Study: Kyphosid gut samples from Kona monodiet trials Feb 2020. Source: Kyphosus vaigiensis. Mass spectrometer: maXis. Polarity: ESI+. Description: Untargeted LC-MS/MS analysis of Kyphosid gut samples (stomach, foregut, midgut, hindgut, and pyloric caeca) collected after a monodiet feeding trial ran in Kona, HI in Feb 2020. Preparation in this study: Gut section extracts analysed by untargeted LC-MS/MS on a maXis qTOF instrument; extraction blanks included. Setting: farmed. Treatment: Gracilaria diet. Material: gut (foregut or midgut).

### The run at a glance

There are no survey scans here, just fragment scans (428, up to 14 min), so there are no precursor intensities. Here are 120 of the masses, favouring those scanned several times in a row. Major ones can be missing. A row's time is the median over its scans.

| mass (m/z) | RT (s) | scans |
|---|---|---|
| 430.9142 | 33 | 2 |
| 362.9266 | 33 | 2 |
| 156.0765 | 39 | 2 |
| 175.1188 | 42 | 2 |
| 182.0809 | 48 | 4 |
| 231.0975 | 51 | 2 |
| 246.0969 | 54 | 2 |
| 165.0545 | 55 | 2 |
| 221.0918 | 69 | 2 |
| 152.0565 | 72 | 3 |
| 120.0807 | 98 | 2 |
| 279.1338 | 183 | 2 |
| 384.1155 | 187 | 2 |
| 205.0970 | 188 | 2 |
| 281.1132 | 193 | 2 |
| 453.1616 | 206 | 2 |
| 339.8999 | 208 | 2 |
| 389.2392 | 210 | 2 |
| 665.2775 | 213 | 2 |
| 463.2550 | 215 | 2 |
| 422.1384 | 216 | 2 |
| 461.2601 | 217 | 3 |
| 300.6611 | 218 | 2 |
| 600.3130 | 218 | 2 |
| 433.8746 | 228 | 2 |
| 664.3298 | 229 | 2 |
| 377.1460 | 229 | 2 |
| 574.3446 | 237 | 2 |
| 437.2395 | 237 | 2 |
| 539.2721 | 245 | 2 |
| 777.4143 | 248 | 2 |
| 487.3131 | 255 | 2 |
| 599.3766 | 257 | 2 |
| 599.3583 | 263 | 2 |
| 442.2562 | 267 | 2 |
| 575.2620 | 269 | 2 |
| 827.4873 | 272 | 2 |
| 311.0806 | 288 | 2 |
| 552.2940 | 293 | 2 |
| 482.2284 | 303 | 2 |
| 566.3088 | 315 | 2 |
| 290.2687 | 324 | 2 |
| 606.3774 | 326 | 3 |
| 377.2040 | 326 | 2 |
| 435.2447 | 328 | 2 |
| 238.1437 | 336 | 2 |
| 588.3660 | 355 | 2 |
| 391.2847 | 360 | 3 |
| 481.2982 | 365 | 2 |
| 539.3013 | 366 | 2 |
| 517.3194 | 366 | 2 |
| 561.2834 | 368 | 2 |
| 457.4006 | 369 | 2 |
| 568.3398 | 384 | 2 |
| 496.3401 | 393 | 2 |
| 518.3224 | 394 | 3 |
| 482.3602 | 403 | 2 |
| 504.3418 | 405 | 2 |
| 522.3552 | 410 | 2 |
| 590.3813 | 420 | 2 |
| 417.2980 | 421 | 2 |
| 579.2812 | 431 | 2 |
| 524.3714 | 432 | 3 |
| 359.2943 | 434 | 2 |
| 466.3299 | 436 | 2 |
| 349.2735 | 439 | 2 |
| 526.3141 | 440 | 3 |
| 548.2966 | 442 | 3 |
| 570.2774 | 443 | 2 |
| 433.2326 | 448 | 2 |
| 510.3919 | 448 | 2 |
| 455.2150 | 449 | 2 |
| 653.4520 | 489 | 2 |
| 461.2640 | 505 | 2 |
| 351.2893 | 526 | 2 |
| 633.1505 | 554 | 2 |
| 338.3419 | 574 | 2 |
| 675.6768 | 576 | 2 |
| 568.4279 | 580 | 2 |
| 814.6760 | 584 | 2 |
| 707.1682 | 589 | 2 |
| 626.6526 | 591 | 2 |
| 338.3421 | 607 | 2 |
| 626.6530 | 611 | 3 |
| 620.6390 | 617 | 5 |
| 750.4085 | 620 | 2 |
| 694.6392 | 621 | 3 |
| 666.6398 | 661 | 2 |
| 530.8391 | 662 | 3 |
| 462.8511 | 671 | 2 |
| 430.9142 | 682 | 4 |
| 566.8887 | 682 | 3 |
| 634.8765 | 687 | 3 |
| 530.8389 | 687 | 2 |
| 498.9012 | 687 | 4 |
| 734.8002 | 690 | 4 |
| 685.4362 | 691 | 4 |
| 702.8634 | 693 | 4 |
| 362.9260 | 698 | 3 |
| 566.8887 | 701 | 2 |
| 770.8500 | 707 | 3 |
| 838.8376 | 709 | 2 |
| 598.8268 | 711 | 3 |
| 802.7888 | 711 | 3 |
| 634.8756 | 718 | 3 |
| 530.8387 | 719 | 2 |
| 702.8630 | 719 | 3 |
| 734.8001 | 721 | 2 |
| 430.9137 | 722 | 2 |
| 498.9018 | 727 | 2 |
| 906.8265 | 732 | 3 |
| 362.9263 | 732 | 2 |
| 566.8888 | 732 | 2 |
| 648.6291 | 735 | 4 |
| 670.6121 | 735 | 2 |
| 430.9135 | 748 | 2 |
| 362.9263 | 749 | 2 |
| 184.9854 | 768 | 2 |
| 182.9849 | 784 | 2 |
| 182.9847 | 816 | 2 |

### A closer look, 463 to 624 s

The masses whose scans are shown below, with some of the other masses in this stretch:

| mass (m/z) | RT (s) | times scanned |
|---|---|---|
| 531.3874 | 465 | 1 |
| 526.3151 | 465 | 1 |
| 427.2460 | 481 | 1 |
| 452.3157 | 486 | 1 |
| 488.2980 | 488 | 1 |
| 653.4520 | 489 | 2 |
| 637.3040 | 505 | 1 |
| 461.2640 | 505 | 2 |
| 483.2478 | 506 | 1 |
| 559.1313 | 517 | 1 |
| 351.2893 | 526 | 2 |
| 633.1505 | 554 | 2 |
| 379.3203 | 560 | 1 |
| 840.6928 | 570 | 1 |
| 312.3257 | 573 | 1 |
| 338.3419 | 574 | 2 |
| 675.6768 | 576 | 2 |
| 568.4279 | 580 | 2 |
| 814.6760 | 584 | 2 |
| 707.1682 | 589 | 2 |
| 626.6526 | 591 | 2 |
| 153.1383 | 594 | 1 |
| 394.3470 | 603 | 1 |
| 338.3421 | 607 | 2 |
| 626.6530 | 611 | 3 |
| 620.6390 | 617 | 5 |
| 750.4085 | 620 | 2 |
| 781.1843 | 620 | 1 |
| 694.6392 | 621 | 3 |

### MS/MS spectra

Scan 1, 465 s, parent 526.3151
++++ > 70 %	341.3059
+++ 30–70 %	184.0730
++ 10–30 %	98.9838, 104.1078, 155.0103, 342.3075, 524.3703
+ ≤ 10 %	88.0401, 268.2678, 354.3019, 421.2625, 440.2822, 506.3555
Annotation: A weak lead: LPS 18:0, C24H48NO9P, [M+H]+.
Assigned peaks: 88.0401: C3H6NO2+; 98.9838: H4O4P+; 104.1078: C5H14NO+; 155.0103: C3H8O5P+; 184.0730: C5H15NO4P+; 341.3059: C21H41O3+ loss of C3H8NO6P

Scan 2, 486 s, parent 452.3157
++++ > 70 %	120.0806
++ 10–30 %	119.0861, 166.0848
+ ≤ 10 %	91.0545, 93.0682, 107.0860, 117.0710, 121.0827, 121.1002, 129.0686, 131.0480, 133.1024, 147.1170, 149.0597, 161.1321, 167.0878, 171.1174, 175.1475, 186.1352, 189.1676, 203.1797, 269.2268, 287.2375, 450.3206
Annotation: A weak lead: FA 20:4 amide of phenylalanine, C29H41NO3, [M+H]+.
Assigned peaks: 91.0545: C7H7+; 107.0860: C8H11+; 119.0861: C9H11+; 120.0806: C8H10N+; 121.1002: C9H13+; 147.1170: C11H15+; 149.0597: C9H9O2+; 161.1321: C12H17+; 171.1174: C13H15+; 203.1797: C15H23+; 269.2268: C20H29+ loss of C9H13NO3; 287.2375: C20H31O+ loss of C9H11NO2

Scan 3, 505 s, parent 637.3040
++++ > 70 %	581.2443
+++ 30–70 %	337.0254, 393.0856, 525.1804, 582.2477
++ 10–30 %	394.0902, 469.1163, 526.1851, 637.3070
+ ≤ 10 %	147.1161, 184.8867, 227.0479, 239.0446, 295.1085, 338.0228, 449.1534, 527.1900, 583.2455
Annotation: Best ion formula, uncertain: C33H51O8P2+.
Assigned peaks: 147.1161: C11H15+; 239.0446: C4H17O7P2+; 295.1085: C15H20O4P+; 337.0254: C18H10O5P+; 393.0856: C15H23O8P2+; 469.1163: C21H27O8P2+ loss of C12H24; 525.1804: C25H35O8P2+ loss of C8H16; 581.2443: C29H43O8P2+ loss of C4H8; 637.3070: precursor
Structure candidates for C33H50O8P2 [M+H]+, most likely first: CC(C)(C)c1ccc(OP2(=O)OCC3(CO2)COP(=O)(Oc2ccc(C(C)(C)C)cc2C(C)(C)C)OC3)c(C(C)(C)C)c1: 47%; not listed: 53%

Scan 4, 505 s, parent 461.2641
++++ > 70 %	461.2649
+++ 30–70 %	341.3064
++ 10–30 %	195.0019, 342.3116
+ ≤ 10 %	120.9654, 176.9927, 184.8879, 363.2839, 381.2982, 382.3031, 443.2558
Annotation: Ion formula C21H43NaO7P+; adduct and structure open.

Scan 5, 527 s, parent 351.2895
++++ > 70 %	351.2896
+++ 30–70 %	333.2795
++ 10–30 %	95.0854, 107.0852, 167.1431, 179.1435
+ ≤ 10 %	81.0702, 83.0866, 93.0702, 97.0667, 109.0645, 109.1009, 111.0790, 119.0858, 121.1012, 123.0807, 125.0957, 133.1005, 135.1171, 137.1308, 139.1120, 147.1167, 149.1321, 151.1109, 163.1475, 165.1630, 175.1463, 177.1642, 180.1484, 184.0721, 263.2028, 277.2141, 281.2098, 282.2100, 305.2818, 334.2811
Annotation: Tentatively 3,4-Dimethyl-5-pentyl-2-furanundecanoic acid, CCCCCc1oc(CCCCCCCCCCC(=O)O)c(C)c1C or a related isomer (C22H38O3, [M+H]+).
Assigned peaks: 81.0702: C6H9+; 93.0702: C7H9+; 95.0854: C7H11+; 107.0852: C8H11+; 109.0645: C7H9O+; 109.1009: C8H13+; 119.0858: C9H11+; 121.1012: C9H13+; 123.0807: C8H11O+; 125.0957: C8H13O+; 133.1005: C10H13+; 135.1171: C10H15+; 139.1120: C9H15O+; 147.1167: C11H15+; 149.1321: C11H17+; 151.1109: C10H15O+; 163.1475: C12H19+ loss of C10H20O3; 165.1630: C12H21+ loss of C10H18O3; 167.1431: C11H19O+ loss of C11H20O2; 177.1642: C13H21+ loss of C9H18O3; 179.1435: C12H19O+ loss of C10H20O2; 333.2795: C22H37O2+ loss of H2O; 351.2896: precursor
Structure candidates for C22H38O3 [M+H]+, most likely first: 3,4-Dimethyl-5-pentyl-2-furanundecanoic acid, CCCCCc1oc(CCCCCCCCCCC(=O)O)c(C)c1C: 41%; 11-(5-hexyl-4-methylfuran-2-yl)undecanoic acid, CCCCCCc1oc(CCCCCCCCCCC(=O)O)cc1C: 4%; not listed: 55%

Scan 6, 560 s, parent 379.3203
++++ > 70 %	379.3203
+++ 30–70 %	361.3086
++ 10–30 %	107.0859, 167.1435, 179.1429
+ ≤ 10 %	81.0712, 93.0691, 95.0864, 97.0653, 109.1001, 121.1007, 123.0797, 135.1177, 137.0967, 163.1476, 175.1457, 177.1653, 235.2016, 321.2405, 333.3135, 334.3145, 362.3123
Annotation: Likely formula C24H42O3 ([M+H]+, ion C24H43O3+).
Assigned peaks: 93.0691: C7H9+; 95.0864: C7H11+; 97.0653: C6H9O+; 107.0859: C8H11+; 121.1007: C9H13+; 123.0797: C8H11O+; 135.1177: C10H15+; 137.0967: C9H13O+; 163.1476: C12H19+; 167.1435: C11H19O+; 179.1429: C12H19O+; 379.3203: precursor
Structure candidates for C24H42O3 [M+H]+, most likely first: CCCCCc1oc(CCCCCCCCCCCCC(=O)O)c(C)c1C: 47%; 13-(5-hexyl-4-methylfuran-2-yl)tridecanoic acid, CCCCCCc1oc(CCCCCCCCCCCCC(=O)O)cc1C: 5%; 15-(2,6,6-trimethyl-3-oxocyclohexen-1-yl)pentadecanoic acid, CC1=C(CCCCCCCCCCCCCCC(=O)O)C(C)(C)CCC1=O: 4%; not listed: 44%

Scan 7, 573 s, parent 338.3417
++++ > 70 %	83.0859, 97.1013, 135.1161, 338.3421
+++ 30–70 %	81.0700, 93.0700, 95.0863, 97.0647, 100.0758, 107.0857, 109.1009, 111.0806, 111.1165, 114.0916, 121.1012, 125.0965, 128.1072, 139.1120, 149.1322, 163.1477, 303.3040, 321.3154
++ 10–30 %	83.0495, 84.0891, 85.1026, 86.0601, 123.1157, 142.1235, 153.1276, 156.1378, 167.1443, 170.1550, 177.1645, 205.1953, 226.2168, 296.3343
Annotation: Likely formula C22H43NO ([M+H]+, ion C22H44NO+). Likely class: Fatty Acyls.
Assigned peaks: 81.0700: C6H9+; 83.0495: C5H7O+; 83.0859: C6H11+; 86.0601: C4H8NO+; 93.0700: C7H9+; 95.0863: C7H11+; 97.0647: C6H9O+; 97.1013: C7H13+; 100.0758: C5H10NO+; 107.0857: C8H11+; 109.1009: C8H13+; 111.0806: C7H11O+; 111.1165: C8H15+; 114.0916: C6H12NO+; 121.1012: C9H13+; 125.0965: C8H13O+; 128.1072: C7H14NO+; 135.1161: C10H15+; 139.1120: C9H15O+ loss of C13H29N; 142.1235: C8H16NO+ loss of C14H28; 149.1322: C11H17+; 153.1276: C10H17O+ loss of C12H27N; 156.1378: C9H18NO+ loss of C13H26; 163.1477: C12H19+; 177.1645: C13H21+; 226.2168: C14H28NO+ loss of C8H16; 303.3040: C22H39+ loss of H2O + NH3; 321.3154: C22H41O+ loss of NH3; 338.3421: precursor

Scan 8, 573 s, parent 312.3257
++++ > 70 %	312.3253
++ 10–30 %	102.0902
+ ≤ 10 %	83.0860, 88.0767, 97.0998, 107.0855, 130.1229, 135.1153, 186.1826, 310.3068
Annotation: Likely formula C20H41NO ([M+H]+, ion C20H42NO+).

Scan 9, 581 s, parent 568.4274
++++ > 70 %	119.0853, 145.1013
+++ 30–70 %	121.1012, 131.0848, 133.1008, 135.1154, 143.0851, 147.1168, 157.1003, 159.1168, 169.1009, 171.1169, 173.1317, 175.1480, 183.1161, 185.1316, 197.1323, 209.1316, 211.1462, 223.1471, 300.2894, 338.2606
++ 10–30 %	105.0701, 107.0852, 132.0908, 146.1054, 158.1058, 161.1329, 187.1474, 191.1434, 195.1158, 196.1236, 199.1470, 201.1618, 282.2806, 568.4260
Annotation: Small ions: 171.1169 C13H15+, 169.1009 C13H13+, 161.1329 C12H17+, 159.1168 C12H15+, 147.1168 C11H15+, 145.1013 C11H13+, 143.0851 C11H11+, 133.1008 C10H13+, 121.1012 C9H13+, 119.0853 C9H11+, 107.0852 C8H11+, 105.0701 C8H9+.

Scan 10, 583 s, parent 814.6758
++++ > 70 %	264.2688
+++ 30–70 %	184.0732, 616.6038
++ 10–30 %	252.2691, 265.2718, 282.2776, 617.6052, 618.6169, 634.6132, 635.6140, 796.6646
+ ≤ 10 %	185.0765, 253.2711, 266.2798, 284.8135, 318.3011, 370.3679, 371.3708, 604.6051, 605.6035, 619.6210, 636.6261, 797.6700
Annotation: Precursor loses H2O to 796.6646, C6H12O6 to 634.6132.

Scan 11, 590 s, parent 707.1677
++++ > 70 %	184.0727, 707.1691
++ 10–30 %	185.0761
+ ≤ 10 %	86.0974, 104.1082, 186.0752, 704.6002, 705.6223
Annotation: Reads as siloxane background ion. A better scan would help confirm this.

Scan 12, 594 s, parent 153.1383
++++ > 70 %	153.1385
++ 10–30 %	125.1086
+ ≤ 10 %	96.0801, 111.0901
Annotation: Best ion formula, uncertain: C9H17N2+. A better scan would help confirm this.

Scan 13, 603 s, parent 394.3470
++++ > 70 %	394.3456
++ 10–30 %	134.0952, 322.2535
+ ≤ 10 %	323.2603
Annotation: [M+H]+ of C28H43N; best candidate, uncertain: DODPA, CC(C)(C)CC(C)(C)c1ccc(Nc2ccc(C(C)(C)CC(C)(C)C)cc2)cc1. Likely class: Benzene and substituted derivatives.
Assigned peaks: 322.2535: C23H32N+ loss of C5H12; 323.2603: C23H33N+•; 394.3456: precursor
Structure candidates for C28H43N [M+H]+, most likely first: DODPA, CC(C)(C)CC(C)(C)c1ccc(Nc2ccc(C(C)(C)CC(C)(C)C)cc2)cc1: 69%; CCCCCC(C)(C)c1ccc(Nc2ccc(C(C)(C)CCCCC)cc2)cc1: 12%; CCC(C)(C)C(C)(C)c1ccc(Nc2ccc(C(C)(C)C(C)(C)CC)cc2)cc1: 4%; not listed: 15%

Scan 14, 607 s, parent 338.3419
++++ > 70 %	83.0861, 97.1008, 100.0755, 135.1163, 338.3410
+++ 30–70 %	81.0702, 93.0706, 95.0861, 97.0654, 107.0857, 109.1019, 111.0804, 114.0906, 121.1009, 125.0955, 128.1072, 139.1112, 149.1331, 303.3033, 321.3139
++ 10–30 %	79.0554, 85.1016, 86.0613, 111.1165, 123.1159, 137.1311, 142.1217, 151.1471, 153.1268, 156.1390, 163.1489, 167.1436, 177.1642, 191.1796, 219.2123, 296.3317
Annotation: Likely formula C22H43NO ([M+H]+, ion C22H44NO+).
Assigned peaks: 81.0702: C6H9+; 83.0861: C6H11+; 85.1016: C6H13+; 93.0706: C7H9+; 95.0861: C7H11+; 97.0654: C6H9O+; 97.1008: C7H13+; 100.0755: C5H10NO+; 107.0857: C8H11+; 109.1019: C8H13+; 111.0804: C7H11O+; 111.1165: C8H15+; 114.0906: C6H12NO+; 121.1009: C9H13+; 123.1159: C9H15+; 125.0955: C8H13O+; 128.1072: C7H14NO+; 135.1163: C10H15+; 139.1112: C9H15O+ loss of C13H29N; 142.1217: C8H16NO+ loss of C14H28; 149.1331: C11H17+; 151.1471: C11H19+ loss of C11H25NO; 153.1268: C10H17O+ loss of C12H27N; 156.1390: C9H18NO+ loss of C13H26; 163.1489: C12H19+; 167.1436: C11H19O+ loss of C11H25N; 177.1642: C13H21+; 296.3317: C20H42N+ loss of C2H2O; 338.3410: precursor

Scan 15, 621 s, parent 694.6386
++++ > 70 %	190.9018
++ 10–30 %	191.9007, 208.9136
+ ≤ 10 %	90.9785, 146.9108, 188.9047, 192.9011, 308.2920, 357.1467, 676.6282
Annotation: Reads as inorganic or metal-containing ion.

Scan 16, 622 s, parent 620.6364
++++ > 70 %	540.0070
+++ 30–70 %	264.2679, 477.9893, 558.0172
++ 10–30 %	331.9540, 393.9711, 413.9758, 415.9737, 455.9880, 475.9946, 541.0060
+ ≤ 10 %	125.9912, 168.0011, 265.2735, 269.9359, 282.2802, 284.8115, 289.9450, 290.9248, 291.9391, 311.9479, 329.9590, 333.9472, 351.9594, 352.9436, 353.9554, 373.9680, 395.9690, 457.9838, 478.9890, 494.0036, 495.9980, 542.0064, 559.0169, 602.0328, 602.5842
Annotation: Reads as inorganic or metal-containing ion. A better scan would help confirm this.

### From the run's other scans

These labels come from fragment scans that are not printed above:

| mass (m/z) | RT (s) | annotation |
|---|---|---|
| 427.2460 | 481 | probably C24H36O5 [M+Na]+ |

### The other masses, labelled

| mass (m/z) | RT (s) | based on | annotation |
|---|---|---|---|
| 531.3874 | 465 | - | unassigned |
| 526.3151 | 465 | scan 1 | tentatively LPS 18:0, C24H48NO9P [M+H]+ |
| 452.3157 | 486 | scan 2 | tentatively FA 20:4 amide of phenylalanine, C29H41NO3 [M+H]+ |
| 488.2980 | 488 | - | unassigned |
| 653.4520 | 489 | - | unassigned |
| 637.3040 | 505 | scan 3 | tentatively C33H51O8P2+ |
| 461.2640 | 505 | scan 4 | probably C21H43NaO7P+ |
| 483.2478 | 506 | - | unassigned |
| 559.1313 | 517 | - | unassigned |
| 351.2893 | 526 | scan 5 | tentatively 3,4-Dimethyl-5-pentyl-2-furanundecanoic acid or an isomer, C22H38O3 [M+H]+ |
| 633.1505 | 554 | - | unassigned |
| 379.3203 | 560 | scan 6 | probably C24H42O3 [M+H]+ |
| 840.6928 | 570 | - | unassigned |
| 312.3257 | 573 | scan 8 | probably C20H41NO [M+H]+ |
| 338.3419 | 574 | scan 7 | probably C22H43NO [M+H]+ |
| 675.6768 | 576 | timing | probably [2M+H]+ of the molecule that gives 338.3419 (C22H43NO) |
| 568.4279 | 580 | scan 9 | unassigned |
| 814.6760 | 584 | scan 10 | unassigned |
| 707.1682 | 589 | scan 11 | probably a siloxane background ion |
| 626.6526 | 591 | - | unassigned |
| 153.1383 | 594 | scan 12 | tentatively C9H17N2+ |
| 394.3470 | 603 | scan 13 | tentatively DODPA, C28H43N [M+H]+, usually a lab contaminant |
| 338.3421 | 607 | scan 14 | probably C22H43NO [M+H]+ |
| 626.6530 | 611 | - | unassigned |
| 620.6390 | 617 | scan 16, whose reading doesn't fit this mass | unassigned |
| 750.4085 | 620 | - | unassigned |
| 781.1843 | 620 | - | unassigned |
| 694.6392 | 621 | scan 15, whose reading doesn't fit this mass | unassigned |

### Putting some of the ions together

- At 574 s, 2 masses probably come from one molecule, C22H43NO: 338.3419 [M+H]+ and 675.6768 [2M+H]+.